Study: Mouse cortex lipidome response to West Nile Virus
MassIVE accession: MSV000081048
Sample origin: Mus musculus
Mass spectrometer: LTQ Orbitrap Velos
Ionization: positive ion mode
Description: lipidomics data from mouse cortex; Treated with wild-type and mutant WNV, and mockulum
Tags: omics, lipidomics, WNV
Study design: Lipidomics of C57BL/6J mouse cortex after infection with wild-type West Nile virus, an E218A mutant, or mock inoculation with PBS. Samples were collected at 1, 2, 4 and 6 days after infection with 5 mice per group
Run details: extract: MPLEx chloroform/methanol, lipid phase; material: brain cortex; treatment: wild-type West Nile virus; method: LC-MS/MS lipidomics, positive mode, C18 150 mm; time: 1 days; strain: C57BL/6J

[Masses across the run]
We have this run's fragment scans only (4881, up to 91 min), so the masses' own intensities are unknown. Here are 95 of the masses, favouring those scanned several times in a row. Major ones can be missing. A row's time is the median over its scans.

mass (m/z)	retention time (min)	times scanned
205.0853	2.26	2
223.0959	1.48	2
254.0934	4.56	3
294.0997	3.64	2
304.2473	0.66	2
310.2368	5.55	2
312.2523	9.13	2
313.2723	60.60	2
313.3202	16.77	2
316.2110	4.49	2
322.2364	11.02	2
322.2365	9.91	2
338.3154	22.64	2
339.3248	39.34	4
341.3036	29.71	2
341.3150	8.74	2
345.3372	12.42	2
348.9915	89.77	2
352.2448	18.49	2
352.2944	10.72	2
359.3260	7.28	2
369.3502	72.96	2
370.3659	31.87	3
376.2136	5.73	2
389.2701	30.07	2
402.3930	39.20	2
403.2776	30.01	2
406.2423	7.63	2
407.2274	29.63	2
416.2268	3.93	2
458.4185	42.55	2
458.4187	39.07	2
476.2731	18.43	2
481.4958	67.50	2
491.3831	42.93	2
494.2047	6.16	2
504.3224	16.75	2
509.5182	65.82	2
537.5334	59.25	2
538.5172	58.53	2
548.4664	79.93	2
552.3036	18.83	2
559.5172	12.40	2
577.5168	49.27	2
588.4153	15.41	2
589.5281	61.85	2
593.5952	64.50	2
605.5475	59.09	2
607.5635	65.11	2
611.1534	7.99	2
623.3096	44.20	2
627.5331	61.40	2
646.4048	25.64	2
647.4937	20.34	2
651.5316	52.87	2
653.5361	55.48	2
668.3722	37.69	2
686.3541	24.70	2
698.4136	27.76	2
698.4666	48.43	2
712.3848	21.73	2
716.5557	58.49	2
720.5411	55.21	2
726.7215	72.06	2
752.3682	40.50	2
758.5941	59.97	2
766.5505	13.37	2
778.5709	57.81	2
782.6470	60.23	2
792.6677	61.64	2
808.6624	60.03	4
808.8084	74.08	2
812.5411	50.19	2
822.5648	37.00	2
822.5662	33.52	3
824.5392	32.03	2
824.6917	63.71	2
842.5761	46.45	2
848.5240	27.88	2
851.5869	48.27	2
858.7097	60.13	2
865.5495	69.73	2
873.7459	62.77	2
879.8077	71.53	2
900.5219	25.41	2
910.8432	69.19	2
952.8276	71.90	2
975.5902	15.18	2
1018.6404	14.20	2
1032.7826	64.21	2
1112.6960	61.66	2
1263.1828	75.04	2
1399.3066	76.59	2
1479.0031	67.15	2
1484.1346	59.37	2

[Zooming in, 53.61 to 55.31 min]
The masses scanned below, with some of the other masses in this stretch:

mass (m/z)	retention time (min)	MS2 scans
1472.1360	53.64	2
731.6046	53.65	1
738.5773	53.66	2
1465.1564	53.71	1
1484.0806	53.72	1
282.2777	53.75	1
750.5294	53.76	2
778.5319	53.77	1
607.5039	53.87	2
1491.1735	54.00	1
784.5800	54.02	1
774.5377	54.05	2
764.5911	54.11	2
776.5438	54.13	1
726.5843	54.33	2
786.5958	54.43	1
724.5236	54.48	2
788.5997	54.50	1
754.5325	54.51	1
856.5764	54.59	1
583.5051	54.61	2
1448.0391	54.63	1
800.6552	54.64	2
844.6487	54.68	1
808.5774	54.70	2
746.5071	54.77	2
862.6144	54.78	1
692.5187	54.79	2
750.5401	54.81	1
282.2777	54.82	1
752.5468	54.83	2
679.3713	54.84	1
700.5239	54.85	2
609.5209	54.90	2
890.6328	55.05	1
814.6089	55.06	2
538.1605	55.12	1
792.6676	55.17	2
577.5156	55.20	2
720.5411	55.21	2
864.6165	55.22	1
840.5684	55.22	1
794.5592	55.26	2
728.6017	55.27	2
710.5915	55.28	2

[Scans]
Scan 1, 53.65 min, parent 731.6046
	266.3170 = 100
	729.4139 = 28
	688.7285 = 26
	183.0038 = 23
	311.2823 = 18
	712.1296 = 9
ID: Best ion formula, uncertain: C41H84N2O6P+. A better scan would help confirm this.

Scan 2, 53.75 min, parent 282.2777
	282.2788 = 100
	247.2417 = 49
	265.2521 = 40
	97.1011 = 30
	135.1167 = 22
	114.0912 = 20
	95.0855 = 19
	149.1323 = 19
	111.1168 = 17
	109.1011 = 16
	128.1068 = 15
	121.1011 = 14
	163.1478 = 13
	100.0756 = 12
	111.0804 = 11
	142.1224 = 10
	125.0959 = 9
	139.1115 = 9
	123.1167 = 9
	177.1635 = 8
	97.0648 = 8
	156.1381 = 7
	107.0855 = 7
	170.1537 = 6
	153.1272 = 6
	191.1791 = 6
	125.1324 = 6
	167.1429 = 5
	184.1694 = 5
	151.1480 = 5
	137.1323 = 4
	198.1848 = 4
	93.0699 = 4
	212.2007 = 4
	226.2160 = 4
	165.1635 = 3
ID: Tentatively the lipid FA 18:1 amide (C18H35NO, [M+H]+).
Peak formulas, by exact mass:
  m/z 282.2788 precursor
  m/z 265.2521 C18H33O+ (NH3 lost)
  m/z 247.2417 C18H31+ (H2O + NH3 lost)
  m/z 226.2160 C14H28NO+ (C4H8 lost)
  m/z 212.2007 C13H26NO+ (C5H10 lost)
  m/z 198.1848 C12H24NO+ (C6H12 lost)
  m/z 184.1694 C11H22NO+ (C7H14 lost)
  m/z 170.1537 C10H20NO+ (C8H16 lost)
  m/z 167.1429 C11H19O+ (C7H17N lost)
  m/z 165.1635 C12H21+ (C6H15NO lost)
  m/z 156.1381 C9H18NO+ (C9H18 lost)
  m/z 153.1272 C10H17O+ (C8H19N lost)
  m/z 151.1480 C11H19+ (C7H17NO lost)
  m/z 149.1323 C11H17+
  m/z 142.1224 C8H16NO+ (C10H20 lost)
  m/z 139.1115 C9H15O+ (C9H21N lost)
  m/z 137.1323 C10H17+ (C8H19NO lost)
  m/z 135.1167 C10H15+
  m/z 128.1068 C7H14NO+ (C11H22 lost)
  m/z 125.1324 C9H17+ (C9H19NO lost)
  m/z 125.0959 C8H13O+ (C10H23N lost)
  m/z 123.1167 C9H15+ (C9H21NO lost)
  m/z 121.1011 C9H13+
  m/z 114.0912 C6H12NO+ (C12H24 lost)
  m/z 111.1168 C8H15+ (C10H21NO lost)
  m/z 111.0804 C7H11O+ (C11H25N lost)
  m/z 109.1011 C8H13+ (C10H23NO lost)
  m/z 107.0855 C8H11+
  m/z 100.0756 C5H10NO+ (C13H26 lost)
  m/z 97.1011 C7H13+ (C11H23NO lost)
  m/z 97.0648 C6H9O+ (C12H27N lost)
  m/z 95.0855 C7H11+ (C11H25NO lost)
  m/z 93.0699 C7H9+

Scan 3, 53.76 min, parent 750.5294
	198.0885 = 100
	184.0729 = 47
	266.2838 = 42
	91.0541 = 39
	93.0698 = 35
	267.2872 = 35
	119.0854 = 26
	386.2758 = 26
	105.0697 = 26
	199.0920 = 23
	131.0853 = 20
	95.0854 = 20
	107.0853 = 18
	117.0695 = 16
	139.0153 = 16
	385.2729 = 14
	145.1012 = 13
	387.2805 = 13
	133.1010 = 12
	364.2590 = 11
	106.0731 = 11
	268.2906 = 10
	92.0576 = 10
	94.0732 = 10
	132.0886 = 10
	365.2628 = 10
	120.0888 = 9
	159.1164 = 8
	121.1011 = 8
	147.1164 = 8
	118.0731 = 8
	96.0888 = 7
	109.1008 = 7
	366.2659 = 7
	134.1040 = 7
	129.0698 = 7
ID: Fragments with one fitting formula: 159.1164 C12H15+, 147.1164 C11H15+, 145.1012 C11H13+, 133.1010 C10H13+, 131.0853 C10H11+, 129.0698 C10H9+, 121.1011 C9H13+, 119.0854 C9H11+, 117.0695 C9H9+, 109.1008 C8H13+, 107.0853 C8H11+, 105.0697 C8H9+, 95.0854 C7H11+, 93.0698 C7H9+, 91.0541 C7H7+. Often a marker: 91.0541 (benzyl or tropylium); isomers are possible.

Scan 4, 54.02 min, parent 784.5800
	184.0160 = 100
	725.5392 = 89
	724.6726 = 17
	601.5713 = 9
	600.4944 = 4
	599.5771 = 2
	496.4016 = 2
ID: Best ion formula, uncertain: C44H83NO8P+. A better scan would help confirm this.

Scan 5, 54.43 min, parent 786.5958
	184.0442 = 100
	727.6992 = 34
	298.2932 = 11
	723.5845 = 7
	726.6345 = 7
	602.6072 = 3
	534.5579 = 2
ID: Best ion formula, uncertain: C44H85NO8P+.

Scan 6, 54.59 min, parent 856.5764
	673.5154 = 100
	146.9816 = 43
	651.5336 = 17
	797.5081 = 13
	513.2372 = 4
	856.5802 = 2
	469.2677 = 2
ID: Tentatively the lipid PC 40:6 (C48H84NO8P, [M+Na]+).
Peak formulas, by exact mass:
  m/z 856.5802 precursor
  m/z 797.5081 C45H75NaO8P+ (C3H9N lost)
  m/z 513.2372 C27H39NaO6P+
  m/z 146.9816 C2H5NaO4P+

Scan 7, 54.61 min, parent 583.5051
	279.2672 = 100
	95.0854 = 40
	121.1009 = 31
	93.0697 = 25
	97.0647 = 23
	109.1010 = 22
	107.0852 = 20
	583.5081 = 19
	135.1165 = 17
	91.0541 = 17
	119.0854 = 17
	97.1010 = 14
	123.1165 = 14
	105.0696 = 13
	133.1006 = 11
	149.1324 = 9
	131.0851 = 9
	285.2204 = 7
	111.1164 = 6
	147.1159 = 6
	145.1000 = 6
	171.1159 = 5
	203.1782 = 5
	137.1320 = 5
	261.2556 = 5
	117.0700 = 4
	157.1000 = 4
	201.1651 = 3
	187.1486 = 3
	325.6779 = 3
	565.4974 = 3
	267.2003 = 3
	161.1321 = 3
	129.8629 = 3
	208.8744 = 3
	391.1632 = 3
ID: Best ion formula, uncertain: C39H67O3+.
Peak formulas, by exact mass:
  m/z 583.5081 precursor
  m/z 285.2204 C20H29O+
  m/z 279.2672 C19H35O+
  m/z 203.1782 C15H23+
  m/z 171.1159 C13H15+
  m/z 149.1324 C11H17+
  m/z 147.1159 C11H15+
  m/z 137.1320 C10H17+
  m/z 135.1165 C10H15+
  m/z 133.1006 C10H13+
  m/z 131.0851 C10H11+
  m/z 123.1165 C9H15+
  m/z 121.1009 C9H13+
  m/z 119.0854 C9H11+
  m/z 111.1164 C8H15+
  m/z 109.1010 C8H13+
  m/z 107.0852 C8H11+
  m/z 105.0696 C8H9+
  m/z 97.1010 C7H13+
  m/z 97.0647 C6H9O+
  m/z 95.0854 C7H11+
  m/z 93.0697 C7H9+
  m/z 91.0541 C7H7+

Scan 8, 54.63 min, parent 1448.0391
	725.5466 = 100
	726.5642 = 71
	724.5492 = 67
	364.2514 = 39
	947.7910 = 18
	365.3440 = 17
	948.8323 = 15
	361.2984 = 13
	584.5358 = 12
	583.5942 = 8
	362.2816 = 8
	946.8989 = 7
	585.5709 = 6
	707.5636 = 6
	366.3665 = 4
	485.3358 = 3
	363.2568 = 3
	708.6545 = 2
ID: The ion is C82H149N2O14P2+. Another ion of the same compound would help confirm this. Some main peaks are unassigned, so the spectrum may be mixed.

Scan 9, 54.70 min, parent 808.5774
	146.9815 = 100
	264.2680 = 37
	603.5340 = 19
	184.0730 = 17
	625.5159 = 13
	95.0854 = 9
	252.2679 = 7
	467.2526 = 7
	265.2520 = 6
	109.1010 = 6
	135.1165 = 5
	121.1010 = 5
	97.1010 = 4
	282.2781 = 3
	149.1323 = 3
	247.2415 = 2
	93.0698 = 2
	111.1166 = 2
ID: Tentatively the lipid PC 36:2 (C44H84NO8P, [M+Na]+). A better scan would help confirm this.
Peak formulas, by exact mass:
  m/z 467.2526 C23H41NaO6P+
  m/z 265.2520 C18H33O+
  m/z 264.2680 C18H34N+
  m/z 252.2679 C17H34N+
  m/z 146.9815 C2H5NaO4P+
  m/z 135.1165 C10H15+
  m/z 121.1010 C9H13+
  m/z 109.1010 C8H13+
  m/z 97.1010 C7H13+
  m/z 95.0854 C7H11+

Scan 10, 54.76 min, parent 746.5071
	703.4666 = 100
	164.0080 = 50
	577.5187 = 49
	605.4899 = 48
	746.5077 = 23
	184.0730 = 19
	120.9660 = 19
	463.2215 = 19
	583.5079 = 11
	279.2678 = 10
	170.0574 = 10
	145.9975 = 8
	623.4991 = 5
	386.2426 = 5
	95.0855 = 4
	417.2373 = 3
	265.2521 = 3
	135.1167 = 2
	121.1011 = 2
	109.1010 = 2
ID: Best ion formula, uncertain: C41H74NNaO7P+. A better scan would help confirm this.
Peak formulas, by exact mass:
  m/z 746.5077 precursor
  m/z 703.4666 C39H69NaO7P+ (C2H5N lost)
  m/z 583.5079 C39H67O3+ (C2H7NNaO4P lost)
  m/z 577.5187 C37H69O4+ (C4H5NNaO3P lost)
  m/z 463.2215 C23H37NaO6P+
  m/z 386.2426 C18H38NNaO4P+
  m/z 279.2678 C19H35O+
  m/z 164.0080 C2H8NNaO4P+
  m/z 145.9975 C2H6NNaO3P+

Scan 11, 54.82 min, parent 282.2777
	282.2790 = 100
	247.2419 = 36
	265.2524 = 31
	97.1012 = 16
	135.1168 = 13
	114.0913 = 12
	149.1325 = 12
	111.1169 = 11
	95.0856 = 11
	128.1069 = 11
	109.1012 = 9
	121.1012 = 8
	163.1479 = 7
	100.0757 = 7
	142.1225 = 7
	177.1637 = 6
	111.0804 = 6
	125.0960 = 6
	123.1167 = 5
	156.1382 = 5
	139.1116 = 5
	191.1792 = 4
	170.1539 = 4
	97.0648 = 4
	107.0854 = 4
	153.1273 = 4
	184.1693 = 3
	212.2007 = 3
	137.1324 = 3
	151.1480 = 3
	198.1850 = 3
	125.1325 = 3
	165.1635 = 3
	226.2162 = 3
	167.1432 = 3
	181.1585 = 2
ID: Tentatively the lipid FA 18:1 amide (C18H35NO, [M+H]+).
Peak formulas, by exact mass:
  m/z 282.2790 precursor
  m/z 265.2524 C18H33O+ (NH3 lost)
  m/z 247.2419 C18H31+ (H2O + NH3 lost)
  m/z 226.2162 C14H28NO+ (C4H8 lost)
  m/z 212.2007 C13H26NO+ (C5H10 lost)
  m/z 198.1850 C12H24NO+ (C6H12 lost)
  m/z 184.1693 C11H22NO+ (C7H14 lost)
  m/z 181.1585 C12H21O+ (C6H15N lost)
  m/z 170.1539 C10H20NO+ (C8H16 lost)
  m/z 167.1432 C11H19O+ (C7H17N lost)
  m/z 165.1635 C12H21+ (C6H15NO lost)
  m/z 156.1382 C9H18NO+ (C9H18 lost)
  m/z 153.1273 C10H17O+ (C8H19N lost)
  m/z 151.1480 C11H19+ (C7H17NO lost)
  m/z 149.1325 C11H17+
  m/z 142.1225 C8H16NO+ (C10H20 lost)
  m/z 139.1116 C9H15O+ (C9H21N lost)
  m/z 137.1324 C10H17+ (C8H19NO lost)
  m/z 135.1168 C10H15+
  m/z 128.1069 C7H14NO+ (C11H22 lost)
  m/z 125.1325 C9H17+ (C9H19NO lost)
  m/z 125.0960 C8H13O+ (C10H23N lost)
  m/z 123.1167 C9H15+ (C9H21NO lost)
  m/z 121.1012 C9H13+
  m/z 114.0913 C6H12NO+ (C12H24 lost)
  m/z 111.1169 C8H15+ (C10H21NO lost)
  m/z 111.0804 C7H11O+ (C11H25N lost)
  m/z 109.1012 C8H13+ (C10H23NO lost)
  m/z 107.0854 C8H11+
  m/z 100.0757 C5H10NO+ (C13H26 lost)
  m/z 97.1012 C7H13+ (C11H23NO lost)
  m/z 97.0648 C6H9O+ (C12H27N lost)
  m/z 95.0856 C7H11+ (C11H25NO lost)

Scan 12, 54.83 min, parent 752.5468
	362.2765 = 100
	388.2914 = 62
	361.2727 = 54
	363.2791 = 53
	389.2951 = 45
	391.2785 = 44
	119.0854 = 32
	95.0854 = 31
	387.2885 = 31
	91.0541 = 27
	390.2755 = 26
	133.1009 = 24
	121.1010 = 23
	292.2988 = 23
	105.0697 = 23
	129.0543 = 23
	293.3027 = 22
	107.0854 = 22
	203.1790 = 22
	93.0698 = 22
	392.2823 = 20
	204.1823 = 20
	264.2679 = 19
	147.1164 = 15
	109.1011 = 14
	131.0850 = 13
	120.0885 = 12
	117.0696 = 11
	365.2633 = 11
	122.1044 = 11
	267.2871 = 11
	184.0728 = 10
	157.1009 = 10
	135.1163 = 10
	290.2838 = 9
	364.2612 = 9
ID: Best ion formula, uncertain: C43H77NO7P+. The selected precursor is its M+2 isotope peak.

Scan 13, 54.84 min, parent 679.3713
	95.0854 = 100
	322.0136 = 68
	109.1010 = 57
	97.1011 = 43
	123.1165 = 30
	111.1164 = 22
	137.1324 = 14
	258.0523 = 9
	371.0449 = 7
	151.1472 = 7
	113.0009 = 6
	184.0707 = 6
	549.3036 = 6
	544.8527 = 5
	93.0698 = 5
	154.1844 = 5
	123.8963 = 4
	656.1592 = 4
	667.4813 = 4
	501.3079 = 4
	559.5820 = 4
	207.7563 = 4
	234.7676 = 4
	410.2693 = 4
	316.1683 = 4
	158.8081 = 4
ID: Tentative formulas, best first: C42H51N2O6+ 0.17. Fragments with one fitting formula: 137.1324 C10H17+, 123.1165 C9H15+, 111.1164 C8H15+, 109.1010 C8H13+, 97.1011 C7H13+, 95.0854 C7H11+.

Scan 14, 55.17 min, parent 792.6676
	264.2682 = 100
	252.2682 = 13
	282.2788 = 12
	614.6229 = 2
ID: Tentatively the lipid HexCer 42:2;O2 (C48H91NO8, [M+H-H2O]+).
Peak formulas, by exact mass:
  m/z 282.2788 C18H36NO+
  m/z 264.2682 C18H34N+
  m/z 252.2682 C17H34N+

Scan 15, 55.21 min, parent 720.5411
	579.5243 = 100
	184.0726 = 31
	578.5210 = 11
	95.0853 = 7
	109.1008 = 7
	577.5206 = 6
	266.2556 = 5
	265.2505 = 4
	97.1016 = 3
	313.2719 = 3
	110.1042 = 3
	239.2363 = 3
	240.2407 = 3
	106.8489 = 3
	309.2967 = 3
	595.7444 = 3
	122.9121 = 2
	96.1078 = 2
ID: Mass differences fit C2H8NO4P to 579.5243. Fragments with one fitting formula: 109.1008 C8H13+, 95.0853 C7H11+.

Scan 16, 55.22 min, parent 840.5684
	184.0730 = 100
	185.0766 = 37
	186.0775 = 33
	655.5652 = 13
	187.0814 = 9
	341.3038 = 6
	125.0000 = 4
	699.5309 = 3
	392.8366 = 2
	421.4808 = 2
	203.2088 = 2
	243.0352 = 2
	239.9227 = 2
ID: Best ion formula, uncertain: C46H83NO10P+. A better scan would help confirm this.
Peak formulas, by exact mass:
  m/z 655.5652 C43H75O4+ (C3H8NO6P lost)
  m/z 341.3038 C21H41O3+
  m/z 184.0730 C5H15NO4P+

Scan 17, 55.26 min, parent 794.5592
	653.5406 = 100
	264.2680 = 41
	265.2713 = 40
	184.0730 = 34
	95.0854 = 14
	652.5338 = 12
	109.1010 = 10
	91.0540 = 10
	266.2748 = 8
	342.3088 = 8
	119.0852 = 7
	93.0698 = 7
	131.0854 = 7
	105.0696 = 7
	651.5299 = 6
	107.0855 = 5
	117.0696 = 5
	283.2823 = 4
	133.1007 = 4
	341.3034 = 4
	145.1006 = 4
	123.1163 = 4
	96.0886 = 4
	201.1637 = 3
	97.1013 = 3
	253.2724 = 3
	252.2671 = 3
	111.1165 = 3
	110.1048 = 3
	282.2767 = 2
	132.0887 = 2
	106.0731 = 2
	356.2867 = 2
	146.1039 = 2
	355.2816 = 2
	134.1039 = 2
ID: Mass differences fit C2H8NO4P to 653.5406. Fragments with one fitting formula: 131.0854 C10H11+, 119.0852 C9H11+, 109.1010 C8H13+, 107.0855 C8H11+, 105.0696 C8H9+, 95.0854 C7H11+, 93.0698 C7H9+, 91.0540 C7H7+.

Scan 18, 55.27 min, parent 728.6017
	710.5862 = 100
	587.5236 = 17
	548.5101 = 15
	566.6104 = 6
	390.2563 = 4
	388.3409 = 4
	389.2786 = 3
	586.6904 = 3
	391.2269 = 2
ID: Best ion formula, uncertain: C42H82NO8+.

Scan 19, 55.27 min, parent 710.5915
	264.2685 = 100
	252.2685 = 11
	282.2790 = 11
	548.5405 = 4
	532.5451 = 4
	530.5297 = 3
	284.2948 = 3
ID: The ion is C42H80NO7+.
Peak formulas, by exact mass:
  m/z 548.5405 C36H70NO2+ (C6H10O5 lost)
  m/z 532.5451 C36H70NO+ (C6H10O6 lost)
  m/z 282.2790 C18H36NO+
  m/z 264.2685 C18H34N+
  m/z 252.2685 C17H34N+

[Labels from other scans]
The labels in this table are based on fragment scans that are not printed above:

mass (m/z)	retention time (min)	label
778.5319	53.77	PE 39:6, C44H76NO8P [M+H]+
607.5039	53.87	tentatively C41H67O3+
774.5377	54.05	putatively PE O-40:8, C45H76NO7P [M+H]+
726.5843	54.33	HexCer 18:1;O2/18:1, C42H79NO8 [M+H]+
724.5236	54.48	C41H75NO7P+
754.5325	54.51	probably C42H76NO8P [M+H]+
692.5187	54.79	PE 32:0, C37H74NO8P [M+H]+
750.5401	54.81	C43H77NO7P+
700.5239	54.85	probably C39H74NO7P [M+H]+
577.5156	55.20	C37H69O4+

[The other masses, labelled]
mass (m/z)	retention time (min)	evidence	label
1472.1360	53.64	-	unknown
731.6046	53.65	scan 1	tentatively C41H84N2O6P+
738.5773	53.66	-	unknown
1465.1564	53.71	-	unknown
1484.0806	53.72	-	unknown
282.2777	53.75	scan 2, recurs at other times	tentatively FA 18:1 amide, C18H35NO [M+H]+, usually a lab contaminant (perhaps background, or a peak's tail)
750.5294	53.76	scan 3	unknown
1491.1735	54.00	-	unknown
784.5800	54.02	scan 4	tentatively C44H83NO8P+
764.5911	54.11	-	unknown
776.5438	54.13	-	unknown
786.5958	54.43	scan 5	tentatively C44H85NO8P+
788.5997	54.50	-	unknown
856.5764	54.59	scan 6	tentatively PC 40:6, C48H84NO8P [M+Na]+
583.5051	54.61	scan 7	tentatively C39H67O3+
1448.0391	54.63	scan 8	probably C82H149N2O14P2+ (the spectrum may be mixed)
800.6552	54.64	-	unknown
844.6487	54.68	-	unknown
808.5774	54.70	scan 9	tentatively PC 36:2, C44H84NO8P [M+Na]+
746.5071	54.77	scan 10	tentatively C41H74NNaO7P+
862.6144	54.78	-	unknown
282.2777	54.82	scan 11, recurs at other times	tentatively FA 18:1 amide, C18H35NO [M+H]+, usually a lab contaminant (perhaps background, or a peak's tail)
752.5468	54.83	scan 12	perhaps an isotope peak of C43H77NO7P+
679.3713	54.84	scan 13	unknown
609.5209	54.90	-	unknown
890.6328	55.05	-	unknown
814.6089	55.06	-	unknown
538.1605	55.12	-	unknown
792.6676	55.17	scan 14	tentatively HexCer 42:2;O2, C48H91NO8 [M+H-H2O]+
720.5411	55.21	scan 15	unknown
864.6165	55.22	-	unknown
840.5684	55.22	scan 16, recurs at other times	tentatively C46H83NO10P+ (perhaps background, or a peak's tail)
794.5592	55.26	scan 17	unknown
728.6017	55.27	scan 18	tentatively C42H82NO8+
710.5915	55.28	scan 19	C42H80NO7+